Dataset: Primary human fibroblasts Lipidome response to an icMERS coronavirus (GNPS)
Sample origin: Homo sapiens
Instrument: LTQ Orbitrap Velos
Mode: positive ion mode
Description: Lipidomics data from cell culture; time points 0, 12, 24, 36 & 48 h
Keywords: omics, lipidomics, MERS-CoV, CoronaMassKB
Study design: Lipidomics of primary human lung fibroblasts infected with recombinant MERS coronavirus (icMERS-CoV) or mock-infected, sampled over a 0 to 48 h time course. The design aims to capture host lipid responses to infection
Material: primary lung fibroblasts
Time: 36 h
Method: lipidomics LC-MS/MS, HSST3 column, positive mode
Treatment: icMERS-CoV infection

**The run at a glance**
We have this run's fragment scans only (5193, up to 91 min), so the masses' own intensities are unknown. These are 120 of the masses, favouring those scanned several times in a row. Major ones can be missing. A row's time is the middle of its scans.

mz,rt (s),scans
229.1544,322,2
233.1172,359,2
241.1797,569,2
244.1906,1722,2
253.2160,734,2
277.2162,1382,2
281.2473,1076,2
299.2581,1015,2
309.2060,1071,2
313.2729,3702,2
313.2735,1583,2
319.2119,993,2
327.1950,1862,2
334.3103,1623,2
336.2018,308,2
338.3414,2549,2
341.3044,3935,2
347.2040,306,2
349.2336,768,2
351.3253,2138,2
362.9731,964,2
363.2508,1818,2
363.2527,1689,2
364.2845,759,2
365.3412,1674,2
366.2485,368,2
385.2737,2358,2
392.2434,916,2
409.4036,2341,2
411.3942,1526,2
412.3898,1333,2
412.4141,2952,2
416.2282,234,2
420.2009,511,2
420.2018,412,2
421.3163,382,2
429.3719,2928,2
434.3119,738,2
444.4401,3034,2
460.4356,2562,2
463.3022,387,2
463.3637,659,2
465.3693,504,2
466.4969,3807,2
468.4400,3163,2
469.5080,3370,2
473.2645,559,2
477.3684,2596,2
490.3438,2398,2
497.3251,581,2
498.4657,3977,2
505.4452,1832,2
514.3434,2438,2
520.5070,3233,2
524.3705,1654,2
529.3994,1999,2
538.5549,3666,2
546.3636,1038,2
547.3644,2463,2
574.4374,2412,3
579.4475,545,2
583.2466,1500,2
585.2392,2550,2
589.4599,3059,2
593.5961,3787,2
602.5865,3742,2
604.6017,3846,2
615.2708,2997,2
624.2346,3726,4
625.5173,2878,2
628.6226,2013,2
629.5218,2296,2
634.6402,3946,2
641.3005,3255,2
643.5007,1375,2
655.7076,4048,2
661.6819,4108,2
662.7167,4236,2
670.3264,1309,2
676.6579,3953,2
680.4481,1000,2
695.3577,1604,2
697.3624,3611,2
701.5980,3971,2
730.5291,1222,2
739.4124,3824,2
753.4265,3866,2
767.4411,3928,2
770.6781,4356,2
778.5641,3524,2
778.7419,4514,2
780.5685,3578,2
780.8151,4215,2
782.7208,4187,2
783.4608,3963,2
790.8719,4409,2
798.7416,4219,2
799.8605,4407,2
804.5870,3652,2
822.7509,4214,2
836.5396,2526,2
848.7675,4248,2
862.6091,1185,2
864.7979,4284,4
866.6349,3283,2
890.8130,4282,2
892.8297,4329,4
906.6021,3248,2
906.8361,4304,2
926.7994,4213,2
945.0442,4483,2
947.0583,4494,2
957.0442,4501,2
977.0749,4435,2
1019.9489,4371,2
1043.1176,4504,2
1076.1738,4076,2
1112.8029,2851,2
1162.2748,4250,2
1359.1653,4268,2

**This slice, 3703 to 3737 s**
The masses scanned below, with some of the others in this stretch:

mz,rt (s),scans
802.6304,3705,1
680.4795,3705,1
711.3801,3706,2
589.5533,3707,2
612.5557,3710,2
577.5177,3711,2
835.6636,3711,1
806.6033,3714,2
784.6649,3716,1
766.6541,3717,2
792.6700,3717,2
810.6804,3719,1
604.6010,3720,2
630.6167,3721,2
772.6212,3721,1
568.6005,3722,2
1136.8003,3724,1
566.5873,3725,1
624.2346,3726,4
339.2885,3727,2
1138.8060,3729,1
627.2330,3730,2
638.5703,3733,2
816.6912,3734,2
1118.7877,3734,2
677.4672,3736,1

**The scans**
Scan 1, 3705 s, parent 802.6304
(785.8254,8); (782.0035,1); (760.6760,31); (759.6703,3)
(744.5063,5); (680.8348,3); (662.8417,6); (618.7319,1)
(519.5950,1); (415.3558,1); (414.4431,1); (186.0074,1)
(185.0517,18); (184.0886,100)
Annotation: Best ion formula, uncertain: C45H89NO8P+.

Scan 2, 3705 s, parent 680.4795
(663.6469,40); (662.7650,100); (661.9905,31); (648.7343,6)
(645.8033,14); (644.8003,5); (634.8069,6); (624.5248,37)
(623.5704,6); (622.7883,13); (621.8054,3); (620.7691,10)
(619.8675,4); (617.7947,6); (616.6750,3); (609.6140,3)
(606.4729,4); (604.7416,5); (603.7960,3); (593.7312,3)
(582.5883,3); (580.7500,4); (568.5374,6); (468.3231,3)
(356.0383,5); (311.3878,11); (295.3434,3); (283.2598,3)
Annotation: Best ion formula, uncertain: C42H67NO4P+. Another ion of the same compound would help confirm this.

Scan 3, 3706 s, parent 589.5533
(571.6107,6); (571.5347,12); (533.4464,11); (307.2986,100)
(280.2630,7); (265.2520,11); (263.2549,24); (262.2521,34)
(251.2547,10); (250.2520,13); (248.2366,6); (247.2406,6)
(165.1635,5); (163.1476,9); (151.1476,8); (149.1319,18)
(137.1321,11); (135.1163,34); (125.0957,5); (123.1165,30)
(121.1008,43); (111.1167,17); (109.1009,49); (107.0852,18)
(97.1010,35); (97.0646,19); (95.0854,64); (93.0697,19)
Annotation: C39H73O3+; most likely C39H72O3 as [M+H]+. No structure assigned.
Peak assignments: 307.2986: C21H39O+ | 265.2520: C18H33O+ | 247.2406: C18H31+ | 165.1635: C12H21+ | 163.1476: C12H19+ | 151.1476: C11H19+ | 149.1319: C11H17+ | 137.1321: C10H17+ | 135.1163: C10H15+ | 125.0957: C8H13O+ | 123.1165: C9H15+ | 121.1008: C9H13+ | 111.1167: C8H15+ | 109.1009: C8H13+ | 107.0852: C8H11+ | 97.1010: C7H13+ | 97.0646: C6H9O+ | 95.0854: C7H11+ | 93.0697: C7H9+

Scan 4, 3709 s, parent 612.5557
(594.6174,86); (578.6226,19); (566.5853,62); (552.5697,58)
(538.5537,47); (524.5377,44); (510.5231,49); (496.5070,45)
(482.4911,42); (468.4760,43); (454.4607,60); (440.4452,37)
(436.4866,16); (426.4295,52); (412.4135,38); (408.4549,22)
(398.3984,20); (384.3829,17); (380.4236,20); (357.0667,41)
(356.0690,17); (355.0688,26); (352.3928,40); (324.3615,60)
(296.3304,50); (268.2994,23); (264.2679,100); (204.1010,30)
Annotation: Ion formula C37H74NO5+; adduct and structure open.
Peak assignments: 538.5537: C35H72NO2+ (loss of C2H2O3) | 524.5377: C34H70NO2+ (loss of C3H4O3) | 510.5231: C33H68NO2+ | 496.5070: C32H66NO2+ | 482.4911: C31H64NO2+ | 468.4760: C30H62NO2+ | 454.4607: C29H60NO2+ | 440.4452: C28H58NO2+ | 436.4866: C30H62N+ | 426.4295: C27H56NO2+ | 412.4135: C26H54NO2+ | 408.4549: C28H58N+ | 398.3984: C25H52NO2+ | 384.3829: C24H50NO2+ | 380.4236: C26H54N+ | 352.3928: C24H50N+ | 324.3615: C22H46N+ | 296.3304: C20H42N+ | 268.2994: C18H38N+ | 264.2679: C18H34N+

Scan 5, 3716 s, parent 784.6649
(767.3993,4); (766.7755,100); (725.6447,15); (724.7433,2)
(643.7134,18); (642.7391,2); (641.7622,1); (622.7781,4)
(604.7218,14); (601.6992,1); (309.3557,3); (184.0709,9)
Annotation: Best ion formula, uncertain: C46H90NO8+. Another ion of the same compound would help confirm this. Much of the strong signal is not assigned to this ion.

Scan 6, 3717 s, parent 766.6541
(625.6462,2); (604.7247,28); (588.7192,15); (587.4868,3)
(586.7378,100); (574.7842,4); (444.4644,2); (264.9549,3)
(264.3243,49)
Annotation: Ion formula C46H88NO7+; adduct and structure open. A better scan would help confirm this. Much of the strong signal is not assigned to this ion.

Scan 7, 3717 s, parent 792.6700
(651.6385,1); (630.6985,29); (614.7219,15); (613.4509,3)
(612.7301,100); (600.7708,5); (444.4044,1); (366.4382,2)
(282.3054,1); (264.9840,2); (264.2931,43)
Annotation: Ion formula C48H90NO7+; adduct and structure open. A better scan would help confirm this. Much of the strong signal is not assigned to this ion.

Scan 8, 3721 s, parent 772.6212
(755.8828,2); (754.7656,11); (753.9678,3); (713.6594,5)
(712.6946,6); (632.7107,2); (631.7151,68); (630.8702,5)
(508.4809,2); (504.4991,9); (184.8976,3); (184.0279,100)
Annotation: Best ion formula, uncertain: C44H87NO7P+. A better scan would help confirm this.
Peak assignments: 184.0279: C8H9O3P+•

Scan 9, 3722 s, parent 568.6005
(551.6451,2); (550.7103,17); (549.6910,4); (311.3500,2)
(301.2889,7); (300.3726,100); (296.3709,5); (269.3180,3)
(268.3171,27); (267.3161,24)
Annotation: Best ion formula, uncertain: C37H78NO2+. A better scan would help confirm this.

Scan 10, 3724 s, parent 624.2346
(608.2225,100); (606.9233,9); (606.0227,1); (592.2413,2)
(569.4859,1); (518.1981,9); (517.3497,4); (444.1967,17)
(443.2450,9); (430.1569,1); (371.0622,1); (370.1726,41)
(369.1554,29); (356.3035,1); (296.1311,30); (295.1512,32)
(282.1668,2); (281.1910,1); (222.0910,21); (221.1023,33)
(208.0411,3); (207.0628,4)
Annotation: Likely siloxane background ion. A better scan would help confirm this.

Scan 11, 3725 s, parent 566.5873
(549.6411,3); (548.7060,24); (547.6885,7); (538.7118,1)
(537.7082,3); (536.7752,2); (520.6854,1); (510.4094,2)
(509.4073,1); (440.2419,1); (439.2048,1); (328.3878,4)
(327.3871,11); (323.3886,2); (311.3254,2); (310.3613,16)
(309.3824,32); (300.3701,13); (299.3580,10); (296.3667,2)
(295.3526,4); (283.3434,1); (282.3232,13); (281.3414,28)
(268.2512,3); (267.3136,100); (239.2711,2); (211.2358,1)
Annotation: Best ion formula, uncertain: C37H76NO2+. A better scan would help confirm this.

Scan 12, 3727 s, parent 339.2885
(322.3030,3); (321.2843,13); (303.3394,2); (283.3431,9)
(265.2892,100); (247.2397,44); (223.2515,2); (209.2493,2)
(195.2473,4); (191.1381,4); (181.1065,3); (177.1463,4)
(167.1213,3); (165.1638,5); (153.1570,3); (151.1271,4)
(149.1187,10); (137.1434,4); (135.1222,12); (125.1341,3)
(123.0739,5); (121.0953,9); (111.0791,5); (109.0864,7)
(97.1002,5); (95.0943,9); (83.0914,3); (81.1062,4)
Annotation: Best ion formula, uncertain: C21H39O3+.
Structure candidates for C21H38O3 [M+H]+, most likely first: Glycidyl oleate, CCCCCCCCC=CCCCCCCCC(=O)OCC1CO1 (7%) | 3-hexadecylidene-4-hydroxy-5-methyloxolan-2-one, CCCCCCCCCCCCCCCC=C1C(=O)OC(C)C1O (4%) | something else (89%)
Peak assignments: 265.2892: C19H37+ (loss of C2H2O3) | 247.2397: C18H31+ (loss of C3H8O3) | 165.1638: C12H21+ | 111.0791: C7H11O+ | 97.1002: C7H13+

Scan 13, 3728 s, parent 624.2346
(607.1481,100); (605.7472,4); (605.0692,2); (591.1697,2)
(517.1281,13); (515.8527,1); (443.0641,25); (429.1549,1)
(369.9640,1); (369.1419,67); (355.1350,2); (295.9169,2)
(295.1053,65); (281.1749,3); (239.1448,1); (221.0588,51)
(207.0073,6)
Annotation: Likely siloxane background ion. A better scan would help confirm this.

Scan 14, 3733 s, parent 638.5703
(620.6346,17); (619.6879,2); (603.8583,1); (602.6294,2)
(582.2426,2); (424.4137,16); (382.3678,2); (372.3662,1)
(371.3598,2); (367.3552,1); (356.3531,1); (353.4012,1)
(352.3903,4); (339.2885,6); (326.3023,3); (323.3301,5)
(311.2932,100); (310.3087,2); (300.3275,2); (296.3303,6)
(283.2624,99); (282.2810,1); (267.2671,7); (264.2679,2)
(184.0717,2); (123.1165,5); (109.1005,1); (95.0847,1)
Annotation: C39H76NO5+; most likely C39H72O5 as [M+NH4]+. No structure assigned. A better scan would help confirm this.
Peak assignments: 424.4137: C27H54NO2+ | 339.2885: C21H39O3+ | 323.3301: C22H43O+ | 311.2932: C20H39O2+ | 296.3303: C20H42N+ | 283.2624: C18H35O2+ | 267.2671: C18H35O+ | 123.1165: C9H15+

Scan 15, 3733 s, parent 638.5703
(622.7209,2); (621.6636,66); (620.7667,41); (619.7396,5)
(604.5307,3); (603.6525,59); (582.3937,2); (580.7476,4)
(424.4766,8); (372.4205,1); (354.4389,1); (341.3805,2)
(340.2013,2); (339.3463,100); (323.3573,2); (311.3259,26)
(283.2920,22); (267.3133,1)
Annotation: Best ion formula, uncertain: C39H76NO5+. A better scan would help confirm this.

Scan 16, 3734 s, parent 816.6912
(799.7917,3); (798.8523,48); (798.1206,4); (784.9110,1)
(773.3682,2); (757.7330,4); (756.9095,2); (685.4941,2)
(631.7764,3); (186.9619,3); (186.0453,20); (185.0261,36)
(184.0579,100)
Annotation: Best ion formula, uncertain: C46H95N3O6P+. A better scan would help confirm this.

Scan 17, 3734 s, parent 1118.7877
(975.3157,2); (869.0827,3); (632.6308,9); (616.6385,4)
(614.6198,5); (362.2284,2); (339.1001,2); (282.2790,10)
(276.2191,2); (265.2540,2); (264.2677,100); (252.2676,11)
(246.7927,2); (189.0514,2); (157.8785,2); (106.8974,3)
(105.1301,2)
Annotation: Tentatively CCCCCCCCCCCCCC=CC(O)C(COC1OC(CO)C(OC2OC(CO)C(OC3OC(CO)C(O)C(O)C3O)C(O)C2O)C(O)C1O)NC(=O)CCCCCCCCCCCCCCCCCCCCCCC or a related isomer (C60H113NO18, [M+H-H2O]+). Likely class: Sphingolipids.
Structure candidates for C60H113NO18 [M+H-H2O]+, most likely first: CCCCCCCCCCCCCC=CC(O)C(COC1OC(CO)C(OC2OC(CO)C(OC3OC(CO)C(O)C(O)C3O)C(O)C2O)C(O)C1O)NC(=O)CCCCCCCCCCCCCCCCCCCCCCC (13%) | CCCCCCCCCCCCCC=CC(O)C(COC1OC(CO)C(O)C(OC2OC(CO)C(O)C(O)C2O)C1OC1OC(CO)C(O)C(O)C1O)NC(=O)CCCCCCCCCCCCCCCCCCCCCCC (7%) | CCCCCCCCCCCCCC=CC(O)C(COC1OC(COC2OC(CO)C(OC3OC(CO)C(O)C(O)C3O)C(O)C2O)C(O)C(O)C1O)NC(=O)CCCCCCCCCCCCCCCCCCCCCCC (6%) | iGb3Cer d18:1/24:0, CCCCCCCCCCCCCC=CC(O)C(COC1OC(CO)C(OC2OC(CO)C(O)C(OC3OC(CO)C(O)C(O)C3O)C2O)C(O)C1O)NC(=O)CCCCCCCCCCCCCCCCCCCCCCC (6%) | something else (68%)
Peak assignments: 632.6308: C42H82NO2+ | 282.2790: C18H36NO+ | 264.2677: C18H34N+ | 252.2676: C17H34N+

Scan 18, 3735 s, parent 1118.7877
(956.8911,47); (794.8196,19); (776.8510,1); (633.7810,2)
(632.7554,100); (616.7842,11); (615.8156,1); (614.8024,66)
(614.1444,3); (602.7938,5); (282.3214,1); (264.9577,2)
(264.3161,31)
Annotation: Ion formula C60H112NO17+; adduct and structure open. A better scan would help confirm this. Much of the strong signal is not assigned to this ion.

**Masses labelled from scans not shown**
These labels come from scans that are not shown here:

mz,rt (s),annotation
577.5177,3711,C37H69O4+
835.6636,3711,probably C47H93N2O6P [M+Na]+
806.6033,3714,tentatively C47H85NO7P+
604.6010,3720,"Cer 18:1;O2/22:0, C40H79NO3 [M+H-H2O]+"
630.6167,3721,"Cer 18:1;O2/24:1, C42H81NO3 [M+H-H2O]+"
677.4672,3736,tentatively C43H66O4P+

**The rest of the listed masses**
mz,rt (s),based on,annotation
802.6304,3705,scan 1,tentatively C45H89NO8P+
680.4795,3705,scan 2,tentatively C42H67NO4P+
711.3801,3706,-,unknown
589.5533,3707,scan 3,probably C39H72O3 [M+H]+
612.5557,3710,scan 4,C37H74NO5+
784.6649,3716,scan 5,tentatively C46H90NO8+ (the spectrum may be mixed)
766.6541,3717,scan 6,probably C46H88NO7+ (the spectrum may be mixed)
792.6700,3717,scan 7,probably C48H90NO7+ (the spectrum may be mixed)
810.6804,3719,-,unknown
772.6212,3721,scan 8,tentatively C44H87NO7P+
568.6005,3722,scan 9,tentatively C37H78NO2+
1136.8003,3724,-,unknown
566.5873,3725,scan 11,tentatively C37H76NO2+
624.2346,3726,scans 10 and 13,probably a siloxane background ion
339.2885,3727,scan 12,tentatively C21H39O3+
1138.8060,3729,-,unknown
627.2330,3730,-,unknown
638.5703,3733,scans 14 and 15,probably C39H72O5 [M+NH4]+
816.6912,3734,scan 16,tentatively C46H95N3O6P+
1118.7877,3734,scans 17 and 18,"tentatively CCCCCCCCCCCCCC=CC(O)C(COC1OC(CO)C(OC2OC(CO)C(OC3OC(CO)C(O)C(O)C3O)C(O)C2O)C(O)C1O)NC(=O)CCCCCCCCCCCCCCCCCCCCCCC or an isomer, C60H113NO18 [M+H-H2O]+"